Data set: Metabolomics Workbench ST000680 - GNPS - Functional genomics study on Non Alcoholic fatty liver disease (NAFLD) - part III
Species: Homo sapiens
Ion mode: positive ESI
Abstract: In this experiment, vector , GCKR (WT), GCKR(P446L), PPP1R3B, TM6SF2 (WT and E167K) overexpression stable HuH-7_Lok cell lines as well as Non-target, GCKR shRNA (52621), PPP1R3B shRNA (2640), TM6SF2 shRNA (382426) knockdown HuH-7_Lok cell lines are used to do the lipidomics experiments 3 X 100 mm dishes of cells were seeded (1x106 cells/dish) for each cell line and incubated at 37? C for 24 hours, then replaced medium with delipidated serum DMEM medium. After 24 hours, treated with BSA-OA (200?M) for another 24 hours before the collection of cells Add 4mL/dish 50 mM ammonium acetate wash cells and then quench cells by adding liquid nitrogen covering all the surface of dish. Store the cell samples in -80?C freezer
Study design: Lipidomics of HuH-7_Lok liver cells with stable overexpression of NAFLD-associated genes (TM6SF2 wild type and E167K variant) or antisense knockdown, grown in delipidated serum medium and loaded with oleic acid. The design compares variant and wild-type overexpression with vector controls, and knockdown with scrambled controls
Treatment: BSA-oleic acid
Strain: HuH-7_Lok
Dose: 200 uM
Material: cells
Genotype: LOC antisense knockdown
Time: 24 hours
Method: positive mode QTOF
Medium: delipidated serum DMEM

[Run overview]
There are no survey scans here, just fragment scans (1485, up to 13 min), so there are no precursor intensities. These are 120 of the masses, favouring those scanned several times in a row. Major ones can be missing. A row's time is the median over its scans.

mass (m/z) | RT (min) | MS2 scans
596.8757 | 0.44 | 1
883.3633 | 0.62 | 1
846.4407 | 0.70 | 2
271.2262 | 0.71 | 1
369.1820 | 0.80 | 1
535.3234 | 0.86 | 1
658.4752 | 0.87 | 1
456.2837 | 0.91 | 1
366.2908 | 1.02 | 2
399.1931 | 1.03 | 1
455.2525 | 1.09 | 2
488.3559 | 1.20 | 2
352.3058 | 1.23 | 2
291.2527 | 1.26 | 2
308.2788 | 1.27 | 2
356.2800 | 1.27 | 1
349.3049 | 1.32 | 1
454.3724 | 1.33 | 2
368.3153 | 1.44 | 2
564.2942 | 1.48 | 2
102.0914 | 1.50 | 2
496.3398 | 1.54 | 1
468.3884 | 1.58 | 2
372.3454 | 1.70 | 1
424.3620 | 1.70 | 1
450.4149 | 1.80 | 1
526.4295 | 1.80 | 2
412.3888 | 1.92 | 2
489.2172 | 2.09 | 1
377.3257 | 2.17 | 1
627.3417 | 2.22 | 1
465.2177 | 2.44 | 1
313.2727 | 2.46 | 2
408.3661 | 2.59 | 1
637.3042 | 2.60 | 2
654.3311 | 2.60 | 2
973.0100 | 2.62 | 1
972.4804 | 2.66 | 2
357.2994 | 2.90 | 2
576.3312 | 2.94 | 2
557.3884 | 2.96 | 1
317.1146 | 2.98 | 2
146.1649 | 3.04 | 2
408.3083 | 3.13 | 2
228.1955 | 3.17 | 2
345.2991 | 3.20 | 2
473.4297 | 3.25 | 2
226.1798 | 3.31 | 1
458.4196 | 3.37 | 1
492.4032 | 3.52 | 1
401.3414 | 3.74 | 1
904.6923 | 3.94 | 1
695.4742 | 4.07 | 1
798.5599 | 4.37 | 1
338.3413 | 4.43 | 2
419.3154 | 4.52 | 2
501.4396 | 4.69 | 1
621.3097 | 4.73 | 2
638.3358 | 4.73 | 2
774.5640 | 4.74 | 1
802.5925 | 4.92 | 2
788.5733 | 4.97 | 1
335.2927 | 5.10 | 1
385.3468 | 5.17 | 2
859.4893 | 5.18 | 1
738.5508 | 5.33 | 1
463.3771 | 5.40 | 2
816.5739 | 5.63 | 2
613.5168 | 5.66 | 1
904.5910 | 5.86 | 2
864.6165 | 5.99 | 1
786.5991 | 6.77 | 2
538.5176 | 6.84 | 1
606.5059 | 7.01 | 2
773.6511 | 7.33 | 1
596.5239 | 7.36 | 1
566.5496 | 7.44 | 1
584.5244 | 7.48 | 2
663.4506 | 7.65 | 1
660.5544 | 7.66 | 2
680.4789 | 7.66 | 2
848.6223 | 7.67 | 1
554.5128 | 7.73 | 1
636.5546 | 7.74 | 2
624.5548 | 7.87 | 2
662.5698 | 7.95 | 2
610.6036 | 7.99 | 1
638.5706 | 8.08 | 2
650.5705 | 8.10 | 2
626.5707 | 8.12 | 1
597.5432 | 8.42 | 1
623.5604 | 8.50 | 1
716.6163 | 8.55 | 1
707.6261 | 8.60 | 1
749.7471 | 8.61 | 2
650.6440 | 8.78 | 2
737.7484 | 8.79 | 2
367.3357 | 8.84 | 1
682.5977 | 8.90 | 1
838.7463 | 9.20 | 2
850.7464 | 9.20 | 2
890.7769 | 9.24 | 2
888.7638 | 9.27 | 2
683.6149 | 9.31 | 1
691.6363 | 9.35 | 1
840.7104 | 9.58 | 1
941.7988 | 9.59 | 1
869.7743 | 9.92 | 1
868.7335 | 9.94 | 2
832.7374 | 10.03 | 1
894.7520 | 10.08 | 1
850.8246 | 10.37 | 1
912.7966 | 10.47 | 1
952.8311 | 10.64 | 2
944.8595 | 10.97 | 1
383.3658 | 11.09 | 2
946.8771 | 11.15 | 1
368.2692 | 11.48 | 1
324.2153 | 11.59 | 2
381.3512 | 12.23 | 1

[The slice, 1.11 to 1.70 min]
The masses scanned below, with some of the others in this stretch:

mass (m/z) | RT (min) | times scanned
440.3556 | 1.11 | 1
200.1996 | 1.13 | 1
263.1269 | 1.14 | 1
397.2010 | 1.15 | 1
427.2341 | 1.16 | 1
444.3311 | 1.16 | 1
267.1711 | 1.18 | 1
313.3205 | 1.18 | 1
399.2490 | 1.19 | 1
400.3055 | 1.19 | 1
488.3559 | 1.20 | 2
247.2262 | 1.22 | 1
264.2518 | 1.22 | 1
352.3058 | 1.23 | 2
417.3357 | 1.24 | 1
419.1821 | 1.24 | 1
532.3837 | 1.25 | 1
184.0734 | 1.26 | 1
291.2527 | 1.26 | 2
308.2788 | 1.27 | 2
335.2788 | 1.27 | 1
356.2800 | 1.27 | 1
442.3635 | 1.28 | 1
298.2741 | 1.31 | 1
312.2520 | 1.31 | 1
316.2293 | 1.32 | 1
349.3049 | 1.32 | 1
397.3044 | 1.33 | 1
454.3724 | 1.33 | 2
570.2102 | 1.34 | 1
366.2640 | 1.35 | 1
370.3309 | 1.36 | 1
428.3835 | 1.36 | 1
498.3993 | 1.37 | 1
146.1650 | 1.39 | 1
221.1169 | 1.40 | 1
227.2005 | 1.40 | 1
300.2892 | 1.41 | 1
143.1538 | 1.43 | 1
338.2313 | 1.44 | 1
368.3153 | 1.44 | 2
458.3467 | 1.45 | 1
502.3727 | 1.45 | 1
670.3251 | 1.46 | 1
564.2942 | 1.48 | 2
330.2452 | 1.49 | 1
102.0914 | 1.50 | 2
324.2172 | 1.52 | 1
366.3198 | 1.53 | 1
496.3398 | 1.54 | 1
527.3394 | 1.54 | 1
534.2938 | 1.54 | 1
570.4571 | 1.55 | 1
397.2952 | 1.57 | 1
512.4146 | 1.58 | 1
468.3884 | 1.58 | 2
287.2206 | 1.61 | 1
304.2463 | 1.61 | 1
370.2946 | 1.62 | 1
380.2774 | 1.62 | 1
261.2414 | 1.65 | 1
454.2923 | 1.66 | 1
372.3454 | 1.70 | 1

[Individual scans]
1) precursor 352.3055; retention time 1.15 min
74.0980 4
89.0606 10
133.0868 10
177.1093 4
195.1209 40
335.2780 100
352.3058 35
C18H42NO5+; most likely C18H38O5 as [M+NH4]+. No structure assigned. Class: Organooxygen compounds.
Structure candidates for C18H38O5 [M+NH4]+, most likely first: 2-[2-[2-(2-decoxyethoxy)ethoxy]ethoxy]ethanol, CCCCCCCCCCOCCOCCOCCOCCO (0.49) | 2-[2-[2-[2-(8-methylnonoxy)ethoxy]ethoxy]ethoxy]ethanol, CC(C)CCCCCCCOCCOCCOCCOCCO (0.04) | other (0.47)
Assigned peaks: 352.3058 C18H42NO5+ precursor | 335.2780 C18H39O5+ loss of NH3

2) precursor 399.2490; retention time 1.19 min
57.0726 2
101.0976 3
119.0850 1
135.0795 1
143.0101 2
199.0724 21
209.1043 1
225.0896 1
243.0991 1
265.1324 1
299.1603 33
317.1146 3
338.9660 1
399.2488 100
Neutral formula C18H39O7P ([M+H]+); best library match Tri(butoxyethyl)phosphate, SMILES CCCCOCCOP(=O)(OCCOCCCC)OCCOCCCC. Alternative with the same formula: CCCCOC(C)OP(=O)(OC(C)OCCCC)OC(C)OCCCC.
Assigned peaks: 399.2488 C18H40O7P+ precursor | 299.1603 C12H28O6P+ loss of C6H12O | 243.0991 C8H20O6P+ loss of C10H20O | 225.0896 C8H18O5P+ loss of C10H22O2 | 199.0724 C6H16O5P+ | 143.0101 C2H8O5P+

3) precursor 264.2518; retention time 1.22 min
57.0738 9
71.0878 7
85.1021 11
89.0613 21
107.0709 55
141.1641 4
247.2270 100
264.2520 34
C14H34NO3+; most likely C14H30O3 as [M+NH4]+. No structure assigned.
Structure candidates for C14H30O3 [M+NH4]+, most likely first: 2-(2-decoxyethoxy)ethanol, CCCCCCCCCCOCCOCCO (0.42) | 2-[2-(8-methylnonoxy)ethoxy]ethanol, CC(C)CCCCCCCOCCOCCO (0.05) | 2-[2-(3-methylnonoxy)ethoxy]ethanol, CCCCCCC(C)CCOCCOCCO (0.04) | 2-[2-(7-methylnonoxy)ethoxy]ethanol, CCC(C)CCCCCCOCCOCCO (0.03) | other (0.46)
Assigned peaks: 264.2520 C14H34NO3+ precursor | 247.2270 C14H31O3+ loss of NH3 | 107.0709 C4H11O3+ loss of C10H23N

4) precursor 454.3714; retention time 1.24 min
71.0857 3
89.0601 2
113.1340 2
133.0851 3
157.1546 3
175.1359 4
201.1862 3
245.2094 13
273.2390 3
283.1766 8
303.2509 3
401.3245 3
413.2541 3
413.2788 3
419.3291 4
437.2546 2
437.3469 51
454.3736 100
C23H52NO7+; most likely C23H48O7 as [M+NH4]+. No structure assigned. Class: Organooxygen compounds.
Structure candidates for C23H48O7 [M+NH4]+, most likely first: CCCCCCCCCCCOCCOCCOCCOCCOCCOCCO (0.38) | CCCCCCCCCCOCCOCCOCCOCCOCCOCCOC (0.19) | other (0.43)
Assigned peaks: 454.3736 C23H52NO7+ precursor | 437.3469 C23H49O7+ loss of NH3 | 401.3245 C23H45O5+ loss of 2 H2O + NH3 | 283.1766 C12H27O7+ loss of C11H25N | 133.0851 C6H13O3+ | 89.0601 C4H9O2+ | 71.0857 C5H11+

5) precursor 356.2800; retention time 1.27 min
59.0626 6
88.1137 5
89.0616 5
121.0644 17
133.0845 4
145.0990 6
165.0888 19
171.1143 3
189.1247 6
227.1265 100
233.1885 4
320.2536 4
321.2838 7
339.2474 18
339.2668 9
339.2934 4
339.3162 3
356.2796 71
Composition C20H38NO4+; not identified further. This scan alone may not settle the call.
Assigned peaks: 356.2796 C20H38NO4+ precursor | 227.1265 C12H19O4+ loss of C8H19N | 121.0644 C8H9O+

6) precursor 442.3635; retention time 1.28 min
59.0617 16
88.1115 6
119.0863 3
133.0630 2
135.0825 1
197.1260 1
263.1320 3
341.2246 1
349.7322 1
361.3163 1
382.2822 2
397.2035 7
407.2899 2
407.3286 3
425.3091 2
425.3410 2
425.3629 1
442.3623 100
Precursor loses H2O + NH3 to 407.3286. Small ions: 119.0863 C9H11+, 88.1115 C5H14N+. No formula scored well. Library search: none.

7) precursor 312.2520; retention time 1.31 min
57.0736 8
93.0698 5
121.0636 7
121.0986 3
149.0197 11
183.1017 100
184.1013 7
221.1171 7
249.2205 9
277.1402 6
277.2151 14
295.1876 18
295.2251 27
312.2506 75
Precursor loses NH3 to 295.2251, H2O + NH3 to 277.2151. Ranked ion formulas (unconfirmed): C18H34NO3+, score 0.84. If C18H34NO3+: fragments: 295.2251 C18H31O3+, 277.2151 C18H29O2+, 249.2205 C17H29O+, 183.1017 C10H15O3+, 93.0698 C7H9+. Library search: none.

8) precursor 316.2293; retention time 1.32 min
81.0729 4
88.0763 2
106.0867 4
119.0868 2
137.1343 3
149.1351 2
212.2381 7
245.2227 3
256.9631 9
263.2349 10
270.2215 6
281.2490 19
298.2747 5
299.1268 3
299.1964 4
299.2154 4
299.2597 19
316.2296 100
Small ions: 106.0867 C4H12NO2+, 88.0763 C4H10NO+. No formula scored well. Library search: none.

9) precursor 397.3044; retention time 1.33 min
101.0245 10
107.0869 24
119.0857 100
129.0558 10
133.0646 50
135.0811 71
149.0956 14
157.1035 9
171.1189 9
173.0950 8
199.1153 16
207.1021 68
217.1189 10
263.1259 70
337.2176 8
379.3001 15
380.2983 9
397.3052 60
Small ions: 135.0811 C9H11O+, 119.0857 C9H11+. No formula scored well. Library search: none.

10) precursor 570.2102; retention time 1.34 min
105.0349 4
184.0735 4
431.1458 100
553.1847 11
Precursor loses NH3 to 553.1847. Ranked ion formulas (unconfirmed): C25H36N3O10S+, score 0.22. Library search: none.

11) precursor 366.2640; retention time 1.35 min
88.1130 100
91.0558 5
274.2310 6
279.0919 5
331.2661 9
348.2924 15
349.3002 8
Small ions: 88.1130 C5H14N+. Ranked ion formulas (unconfirmed): C21H36NO4+, score 0.25. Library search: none.

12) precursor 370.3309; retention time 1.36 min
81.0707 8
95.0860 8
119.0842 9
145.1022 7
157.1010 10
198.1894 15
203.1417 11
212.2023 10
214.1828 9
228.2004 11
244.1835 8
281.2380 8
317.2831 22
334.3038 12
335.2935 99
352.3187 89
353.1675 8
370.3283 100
Precursor loses H2O + NH3 to 335.2935. Ranked ion formulas (unconfirmed): C22H44NO3+, score 0.93. Top candidate: [M+H]+ of C22H43NO3. If C22H44NO3+: peaks explained: 352.3187 C22H42NO2+, 335.2935 C22H39O2+, 317.2831 C22H37O+, 157.1010 C12H13+, 95.0860 C7H11+, 81.0707 C6H9+. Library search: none.

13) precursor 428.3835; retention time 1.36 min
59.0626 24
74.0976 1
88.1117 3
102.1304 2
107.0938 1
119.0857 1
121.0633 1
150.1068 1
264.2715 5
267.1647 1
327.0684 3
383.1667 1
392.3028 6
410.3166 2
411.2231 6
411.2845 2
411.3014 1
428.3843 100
Small ions: 119.0857 C9H11+, 88.1117 C5H14N+. No formula scored well. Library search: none.

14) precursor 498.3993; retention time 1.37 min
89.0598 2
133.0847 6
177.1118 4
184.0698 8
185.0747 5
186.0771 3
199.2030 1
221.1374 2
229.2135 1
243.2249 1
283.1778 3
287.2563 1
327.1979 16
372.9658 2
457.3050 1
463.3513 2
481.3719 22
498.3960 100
Precursor loses NH3 to 481.3719. Small ions: 89.0598 C4H9O2+. No formula scored well. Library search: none.

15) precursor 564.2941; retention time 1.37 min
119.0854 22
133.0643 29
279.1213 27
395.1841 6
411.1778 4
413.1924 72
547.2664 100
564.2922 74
C33H42NO7+; most likely C33H38O7 as [M+NH4]+. No structure assigned.
Assigned peaks: 564.2922 C33H42NO7+ precursor | 547.2664 C33H39O7+ loss of NH3 | 395.1841 C24H27O5+ loss of C9H15NO2 | 279.1213 C15H19O5+ | 133.0643 C9H9O+ | 119.0854 C9H11+

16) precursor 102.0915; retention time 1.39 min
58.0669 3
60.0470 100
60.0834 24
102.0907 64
Ion formula probably C5H12NO+.

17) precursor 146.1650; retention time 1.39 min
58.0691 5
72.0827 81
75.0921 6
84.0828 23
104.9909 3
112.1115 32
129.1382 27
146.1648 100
Ion formula probably C7H20N3+. This spectrum alone may not be enough to confirm it. Some main peaks are unassigned, so the spectrum may be mixed.

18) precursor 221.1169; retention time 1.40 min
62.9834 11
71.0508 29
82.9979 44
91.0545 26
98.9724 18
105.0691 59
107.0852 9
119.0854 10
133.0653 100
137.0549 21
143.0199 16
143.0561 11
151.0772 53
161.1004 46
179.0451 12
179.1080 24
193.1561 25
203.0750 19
Small ions: 119.0854 C9H11+, 107.0852 C8H11+, 105.0691 C8H9+, 91.0545 C7H7+. No formula scored well. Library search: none.

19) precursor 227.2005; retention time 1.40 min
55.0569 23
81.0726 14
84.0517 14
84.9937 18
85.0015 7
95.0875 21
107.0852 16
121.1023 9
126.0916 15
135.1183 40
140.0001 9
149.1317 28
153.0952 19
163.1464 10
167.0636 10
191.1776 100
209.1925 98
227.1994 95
C14H27O2+; most likely C14H26O2 as [M+H]+. No structure assigned.

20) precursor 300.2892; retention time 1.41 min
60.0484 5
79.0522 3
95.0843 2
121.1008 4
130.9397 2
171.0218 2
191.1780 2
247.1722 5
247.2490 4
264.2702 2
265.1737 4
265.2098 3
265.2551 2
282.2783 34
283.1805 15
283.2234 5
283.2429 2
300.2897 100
Composition C18H38NO2+; not identified further.
Assigned peaks: 300.2897 C18H38NO2+ precursor | 282.2783 C18H36NO+ loss of H2O | 121.1008 C9H13+

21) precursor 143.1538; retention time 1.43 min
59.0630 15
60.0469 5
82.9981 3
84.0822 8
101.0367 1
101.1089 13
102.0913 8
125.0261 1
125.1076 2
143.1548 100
Ion formula probably C8H19N2+. Another ion of the same compound would help confirm this.

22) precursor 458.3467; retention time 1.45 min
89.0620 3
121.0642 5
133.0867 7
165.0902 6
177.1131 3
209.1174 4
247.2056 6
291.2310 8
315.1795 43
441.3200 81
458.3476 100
C25H48NO6+; most likely C25H44O6 as [M+NH4]+. No structure assigned. Class: Benzene and substituted derivatives.
Structure candidates for C25H44O6 [M+NH4]+, most likely first: CCCCCCC(C)(C)c1ccc(OCCOCCOCCOCCOCCO)cc1 (0.50) | CCCCCCCCCc1ccc(OCCOCCOCCOCCOCCO)cc1 (0.06) | CCC(C)CCC(CC)c1ccc(OCCOCCOCCOCCOCCO)cc1 (0.04) | CCCCCC(C)(CC)c1ccc(OCCOCCOCCOCCOCCO)cc1 (0.04) | other (0.36)
Assigned peaks: 458.3476 C25H48NO6+ precursor | 441.3200 C25H45O6+ loss of NH3 | 315.1795 C16H27O6+ loss of C9H21N | 247.2056 C17H27O+ | 209.1174 C12H17O3+ | 165.0902 C10H13O2+ | 121.0642 C8H9O+

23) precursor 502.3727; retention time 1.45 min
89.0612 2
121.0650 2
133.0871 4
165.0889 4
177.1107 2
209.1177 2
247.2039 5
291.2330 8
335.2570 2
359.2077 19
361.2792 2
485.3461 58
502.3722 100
C27H52NO7+; most likely C27H48O7 as [M+NH4]+. No structure assigned. This scan alone may not settle the call.
Structure candidates for C27H48O7 [M+NH4]+, most likely first: CCCCCCCCCc1ccc(OCCOCCOCCOCCOCCOCCO)cc1 (0.21) | CCCCCCC(C)(C)c1ccc(OCCOCCOCCOCCOCCOCCO)cc1 (0.15) | CCCCCCCCCc1ccccc1OCCOCCOCCOCCOCCOCCO (0.07) | other (0.57)
Assigned peaks: 502.3722 C27H52NO7+ precursor | 485.3461 C27H49O7+ loss of NH3 | 359.2077 C18H31O7+ loss of C9H21N | 121.0650 C8H9O+

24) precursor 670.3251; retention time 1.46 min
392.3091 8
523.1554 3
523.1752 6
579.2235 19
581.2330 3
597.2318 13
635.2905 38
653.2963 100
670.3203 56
Precursor loses H2O + NH3 to 635.2905. No formula scored well. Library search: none.

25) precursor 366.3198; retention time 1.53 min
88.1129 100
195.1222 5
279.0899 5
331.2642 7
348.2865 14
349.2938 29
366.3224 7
Ion formula probably C19H44NO5+.
Assigned peaks: 366.3224 C19H44NO5+ precursor | 349.2938 C19H41O5+ loss of NH3 | 195.1222 C8H19O5+ loss of C11H25N

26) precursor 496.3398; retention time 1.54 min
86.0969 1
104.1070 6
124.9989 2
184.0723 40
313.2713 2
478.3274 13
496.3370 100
LPC 16:0, C24H50NO7P, [M+H]+; lysophosphatidylcholine by its class-specific fragments.
Assigned peaks: 496.3370 C24H51NO7P+ precursor | 478.3274 C24H49NO6P+ loss of H2O | 184.0723 C5H15NO4P+ | 124.9989 C2H6O4P+ | 104.1070 C5H14NO+

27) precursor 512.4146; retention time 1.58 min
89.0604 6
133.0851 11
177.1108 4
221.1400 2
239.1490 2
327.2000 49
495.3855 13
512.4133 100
C26H58NO8+; most likely C26H54O8 as [M+NH4]+. No structure assigned. Class: Organooxygen compounds.
Structure candidates for C26H54O8 [M+NH4]+, most likely first: Dodecylheptaglycol, CCCCCCCCCCCCOCCOCCOCCOCCOCCOCCOCCO (0.18) | CCCCCCCCCCC(C)OCCOCCOCCOCCOCCOCCOCCO (in silico) (0.07) | CCCCCCCC(CCCC)OCCOCCOCCOCCOCCOCCOCCO (0.06) | other (0.69)
Assigned peaks: 512.4133 C26H58NO8+ precursor | 327.2000 C14H31O8+ loss of C12H27N | 133.0851 C6H13O3+ | 89.0604 C4H9O2+

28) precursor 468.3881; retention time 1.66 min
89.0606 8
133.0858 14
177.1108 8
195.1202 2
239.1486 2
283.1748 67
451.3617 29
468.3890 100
C24H54NO7+; most likely C24H50O7 as [M+NH4]+. No structure assigned. Class: Organooxygen compounds.
Structure candidates for C24H50O7 [M+NH4]+, most likely first: Hexaethylene glycol monododecyl ether, CCCCCCCCCCCCOCCOCCOCCOCCOCCOCCO (0.45) | CCCCCCCCCCC(C)OCCOCCOCCOCCOCCOCCO (in silico) (0.04) | CCCCCCCC(CCCC)OCCOCCOCCOCCOCCOCCO (0.03) | other (0.48)
Assigned peaks: 468.3890 C24H54NO7+ precursor | 451.3617 C24H51O7+ loss of NH3 | 283.1748 C12H27O7+ loss of C12H27N

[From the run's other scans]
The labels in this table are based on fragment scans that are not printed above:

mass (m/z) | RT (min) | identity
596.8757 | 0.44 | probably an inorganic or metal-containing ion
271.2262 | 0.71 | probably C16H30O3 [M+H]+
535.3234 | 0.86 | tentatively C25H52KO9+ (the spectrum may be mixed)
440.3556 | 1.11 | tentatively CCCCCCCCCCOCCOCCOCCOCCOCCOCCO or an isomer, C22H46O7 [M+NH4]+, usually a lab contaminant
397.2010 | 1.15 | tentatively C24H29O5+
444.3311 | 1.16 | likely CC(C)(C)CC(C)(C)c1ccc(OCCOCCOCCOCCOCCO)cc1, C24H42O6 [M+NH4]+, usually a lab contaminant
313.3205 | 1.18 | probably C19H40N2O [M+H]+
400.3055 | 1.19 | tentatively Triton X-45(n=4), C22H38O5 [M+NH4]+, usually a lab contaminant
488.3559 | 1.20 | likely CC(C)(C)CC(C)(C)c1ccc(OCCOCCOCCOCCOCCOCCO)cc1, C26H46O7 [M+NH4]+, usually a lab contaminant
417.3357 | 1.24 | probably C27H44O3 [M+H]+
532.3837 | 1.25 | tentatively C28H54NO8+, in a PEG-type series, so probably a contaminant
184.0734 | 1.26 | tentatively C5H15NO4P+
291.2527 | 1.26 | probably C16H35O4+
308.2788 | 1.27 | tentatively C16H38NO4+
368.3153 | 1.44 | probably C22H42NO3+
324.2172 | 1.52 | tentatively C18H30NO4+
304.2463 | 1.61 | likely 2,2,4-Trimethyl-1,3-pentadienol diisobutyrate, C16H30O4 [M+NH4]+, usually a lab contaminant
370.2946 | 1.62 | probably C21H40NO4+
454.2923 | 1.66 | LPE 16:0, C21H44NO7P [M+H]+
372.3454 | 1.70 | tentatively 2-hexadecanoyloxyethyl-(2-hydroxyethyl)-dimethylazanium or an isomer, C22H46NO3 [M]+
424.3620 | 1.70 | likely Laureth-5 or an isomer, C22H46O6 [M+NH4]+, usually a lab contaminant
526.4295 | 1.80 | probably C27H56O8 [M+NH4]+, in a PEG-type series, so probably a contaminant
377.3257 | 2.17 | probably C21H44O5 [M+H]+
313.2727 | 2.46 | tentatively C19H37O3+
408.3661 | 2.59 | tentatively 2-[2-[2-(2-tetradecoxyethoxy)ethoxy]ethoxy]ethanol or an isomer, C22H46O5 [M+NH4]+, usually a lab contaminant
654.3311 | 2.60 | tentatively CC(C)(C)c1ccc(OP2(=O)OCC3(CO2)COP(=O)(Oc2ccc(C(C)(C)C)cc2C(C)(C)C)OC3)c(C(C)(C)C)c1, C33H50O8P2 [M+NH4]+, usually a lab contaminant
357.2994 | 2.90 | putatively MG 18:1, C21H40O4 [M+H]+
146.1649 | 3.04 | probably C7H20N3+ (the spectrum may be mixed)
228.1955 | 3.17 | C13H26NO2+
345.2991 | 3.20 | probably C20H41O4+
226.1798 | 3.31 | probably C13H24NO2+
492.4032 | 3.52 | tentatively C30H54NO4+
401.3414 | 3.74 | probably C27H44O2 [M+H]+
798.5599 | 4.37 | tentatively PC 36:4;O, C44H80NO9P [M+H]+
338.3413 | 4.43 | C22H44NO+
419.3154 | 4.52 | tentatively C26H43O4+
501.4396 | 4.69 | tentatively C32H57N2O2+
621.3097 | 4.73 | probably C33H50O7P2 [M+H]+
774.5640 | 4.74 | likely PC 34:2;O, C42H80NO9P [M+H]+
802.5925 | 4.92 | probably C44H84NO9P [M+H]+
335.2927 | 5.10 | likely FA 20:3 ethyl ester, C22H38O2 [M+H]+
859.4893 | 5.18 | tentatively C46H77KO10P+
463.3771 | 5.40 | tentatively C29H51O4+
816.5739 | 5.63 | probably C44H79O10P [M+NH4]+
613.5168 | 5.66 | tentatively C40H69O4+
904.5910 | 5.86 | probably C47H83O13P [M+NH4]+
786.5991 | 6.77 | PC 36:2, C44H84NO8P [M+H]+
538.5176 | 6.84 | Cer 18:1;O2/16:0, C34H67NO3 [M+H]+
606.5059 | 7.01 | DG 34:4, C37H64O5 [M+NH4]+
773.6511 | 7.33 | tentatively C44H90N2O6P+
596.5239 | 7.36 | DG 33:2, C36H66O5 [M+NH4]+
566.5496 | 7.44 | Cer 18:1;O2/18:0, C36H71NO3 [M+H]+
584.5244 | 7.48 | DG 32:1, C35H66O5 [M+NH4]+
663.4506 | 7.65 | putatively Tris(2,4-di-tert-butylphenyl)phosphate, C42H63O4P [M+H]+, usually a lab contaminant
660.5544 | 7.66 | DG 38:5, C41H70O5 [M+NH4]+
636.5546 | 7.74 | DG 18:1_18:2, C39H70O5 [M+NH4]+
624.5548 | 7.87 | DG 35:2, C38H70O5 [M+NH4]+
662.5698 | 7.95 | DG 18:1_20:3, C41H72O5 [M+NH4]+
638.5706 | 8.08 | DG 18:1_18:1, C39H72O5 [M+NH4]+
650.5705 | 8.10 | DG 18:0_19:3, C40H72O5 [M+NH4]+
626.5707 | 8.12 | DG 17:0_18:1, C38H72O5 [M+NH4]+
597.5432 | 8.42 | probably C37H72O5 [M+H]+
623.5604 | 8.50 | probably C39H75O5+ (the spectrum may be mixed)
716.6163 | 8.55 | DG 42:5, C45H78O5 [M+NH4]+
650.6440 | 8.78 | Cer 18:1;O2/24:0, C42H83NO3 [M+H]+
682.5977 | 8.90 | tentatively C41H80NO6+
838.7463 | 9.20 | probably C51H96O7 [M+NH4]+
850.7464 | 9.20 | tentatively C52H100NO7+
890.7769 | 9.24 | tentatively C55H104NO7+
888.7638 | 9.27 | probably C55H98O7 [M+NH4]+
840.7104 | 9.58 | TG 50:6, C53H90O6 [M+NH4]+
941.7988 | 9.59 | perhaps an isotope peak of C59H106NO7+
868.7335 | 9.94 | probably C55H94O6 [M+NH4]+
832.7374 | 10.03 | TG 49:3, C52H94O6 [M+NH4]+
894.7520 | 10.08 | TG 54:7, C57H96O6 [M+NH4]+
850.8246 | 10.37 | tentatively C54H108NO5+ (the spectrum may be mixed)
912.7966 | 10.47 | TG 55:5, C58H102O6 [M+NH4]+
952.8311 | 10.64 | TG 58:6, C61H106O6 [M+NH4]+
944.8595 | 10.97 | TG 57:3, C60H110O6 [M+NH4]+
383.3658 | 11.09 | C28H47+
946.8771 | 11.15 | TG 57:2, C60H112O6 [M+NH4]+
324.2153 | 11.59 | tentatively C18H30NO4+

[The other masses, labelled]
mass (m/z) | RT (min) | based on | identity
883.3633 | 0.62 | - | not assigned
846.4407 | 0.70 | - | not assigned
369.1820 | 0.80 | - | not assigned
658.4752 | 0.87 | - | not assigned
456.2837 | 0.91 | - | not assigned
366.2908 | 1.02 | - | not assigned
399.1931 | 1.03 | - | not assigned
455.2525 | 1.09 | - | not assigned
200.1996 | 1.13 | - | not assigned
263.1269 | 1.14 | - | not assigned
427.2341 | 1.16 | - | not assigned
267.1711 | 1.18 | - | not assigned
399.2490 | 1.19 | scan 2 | putatively Tri(butoxyethyl)phosphate or an isomer, C18H39O7P [M+H]+, usually a lab contaminant
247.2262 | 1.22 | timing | probably [M+H]+ of the molecule that gives 264.2518 (C14H30O3)
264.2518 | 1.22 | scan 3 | probably C14H30O3 [M+NH4]+
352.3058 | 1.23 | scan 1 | probably C18H38O5 [M+NH4]+
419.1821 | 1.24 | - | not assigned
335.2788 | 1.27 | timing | probably [M+H]+ of the molecule that gives 352.3058 (C18H38O5)
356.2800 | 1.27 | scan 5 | probably C20H38NO4+, in a PEG-type series, so probably a contaminant
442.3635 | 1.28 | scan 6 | not assigned
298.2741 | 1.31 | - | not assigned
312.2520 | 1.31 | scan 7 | not assigned
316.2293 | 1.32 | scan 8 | not assigned
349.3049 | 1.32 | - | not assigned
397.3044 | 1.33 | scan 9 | not assigned
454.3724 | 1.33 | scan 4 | probably C23H48O7 [M+NH4]+, in a PEG-type series, so probably a contaminant
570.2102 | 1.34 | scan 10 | not assigned
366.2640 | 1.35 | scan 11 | not assigned
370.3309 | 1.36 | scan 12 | not assigned
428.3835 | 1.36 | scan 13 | not assigned
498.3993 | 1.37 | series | likely a PEG-type polymer or detergent, one of a series 44.026 Da apart in neutral mass
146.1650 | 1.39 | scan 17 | tentatively C7H20N3+ (the spectrum may be mixed)
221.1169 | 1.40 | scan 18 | not assigned
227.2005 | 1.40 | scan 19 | probably C14H26O2 [M+H]+
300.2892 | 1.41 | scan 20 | C18H38NO2+
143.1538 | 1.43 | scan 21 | tentatively C8H19N2+
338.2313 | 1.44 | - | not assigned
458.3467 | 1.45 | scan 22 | probably C25H44O6 [M+NH4]+
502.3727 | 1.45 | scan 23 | probably C27H48O7 [M+NH4]+
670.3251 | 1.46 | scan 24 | not assigned
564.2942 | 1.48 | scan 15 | probably C33H38O7 [M+NH4]+
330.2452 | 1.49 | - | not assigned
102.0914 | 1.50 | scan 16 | tentatively C5H12NO+
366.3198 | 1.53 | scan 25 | tentatively C19H44NO5+, in a PEG-type series, so probably a contaminant
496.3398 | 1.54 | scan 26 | LPC 16:0, C24H50NO7P [M+H]+
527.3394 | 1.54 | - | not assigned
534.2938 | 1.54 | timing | probably [M+K]+ of the molecule that gives 496.3398 (LPC 16:0)
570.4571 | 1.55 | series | likely a PEG-type polymer or detergent, one of a series 44.026 Da apart in neutral mass
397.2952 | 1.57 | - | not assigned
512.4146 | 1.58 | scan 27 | probably C26H54O8 [M+NH4]+, in a PEG-type series, so probably a contaminant
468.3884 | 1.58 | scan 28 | probably C24H50O7 [M+NH4]+, in a PEG-type series, so probably a contaminant
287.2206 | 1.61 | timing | probably [M+H]+ of the molecule that gives 304.2463 (C16H30O4), usually a lab contaminant
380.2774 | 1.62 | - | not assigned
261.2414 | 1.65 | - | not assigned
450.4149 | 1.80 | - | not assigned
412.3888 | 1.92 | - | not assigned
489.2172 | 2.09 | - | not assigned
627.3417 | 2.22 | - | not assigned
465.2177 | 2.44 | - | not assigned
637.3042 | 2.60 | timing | probably [M+H]+ of the molecule that gives 654.3311 (C33H50O8P2), usually a lab contaminant
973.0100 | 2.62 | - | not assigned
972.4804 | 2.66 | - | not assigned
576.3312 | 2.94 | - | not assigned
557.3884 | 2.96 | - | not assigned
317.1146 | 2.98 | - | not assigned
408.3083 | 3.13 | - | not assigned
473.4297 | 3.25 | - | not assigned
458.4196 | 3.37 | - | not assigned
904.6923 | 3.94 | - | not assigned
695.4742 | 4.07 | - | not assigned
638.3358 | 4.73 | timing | probably [M+NH4]+ of the molecule that gives 621.3097 (C33H50O7P2)
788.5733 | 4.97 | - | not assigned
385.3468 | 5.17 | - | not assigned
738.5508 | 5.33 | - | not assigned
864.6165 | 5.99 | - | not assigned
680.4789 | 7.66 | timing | probably [M+NH4]+ of the molecule that gives 663.4506 (putatively Tris(2,4-di-tert-butylphenyl)phosphate), usually a lab contaminant
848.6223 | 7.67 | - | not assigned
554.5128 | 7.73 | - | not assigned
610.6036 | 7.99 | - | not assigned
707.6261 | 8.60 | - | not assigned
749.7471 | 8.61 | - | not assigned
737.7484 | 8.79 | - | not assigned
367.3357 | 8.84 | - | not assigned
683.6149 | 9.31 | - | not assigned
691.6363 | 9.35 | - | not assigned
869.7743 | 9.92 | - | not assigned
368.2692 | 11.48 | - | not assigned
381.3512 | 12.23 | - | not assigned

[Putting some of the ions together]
- At 1.22 min, 2 masses probably come from one molecule, C14H30O3: 264.2518 [M+NH4]+ and 247.2262 [M+H]+.
- At 1.23 min, 2 masses probably come from one molecule, C18H38O5: 352.3058 [M+NH4]+ and 335.2788 [M+H]+.
- At 1.54 min, 2 masses probably come from one molecule, LPC 16:0 (C24H50NO7P): 496.3398 [M+H]+ and 534.2938 [M+K]+.
- At 1.61 min, 2 masses probably come from one molecule, likely 2,2,4-Trimethyl-1,3-pentadienol diisobutyrate (C16H30O4), usually a lab contaminant: 304.2463 [M+NH4]+ and 287.2206 [M+H]+.
- At 2.60 min, 2 masses probably come from one molecule, tentatively CC(C)(C)c1ccc(OP2(=O)OCC3(CO2)COP(=O)(Oc2ccc(C(C)(C)C)cc2C(C)(C)C)OC3)c(C(C)(C)C)c1 (C33H50O8P2), usually a lab contaminant: 654.3311 [M+NH4]+ and 637.3042 [M+H]+.
- At 4.73 min, 2 masses probably come from one molecule, C33H50O7P2: 621.3097 [M+H]+ and 638.3358 [M+NH4]+.
- At 7.65 min, 2 masses probably come from one molecule, putatively Tris(2,4-di-tert-butylphenyl)phosphate (C42H63O4P), usually a lab contaminant: 663.4506 [M+H]+ and 680.4789 [M+NH4]+.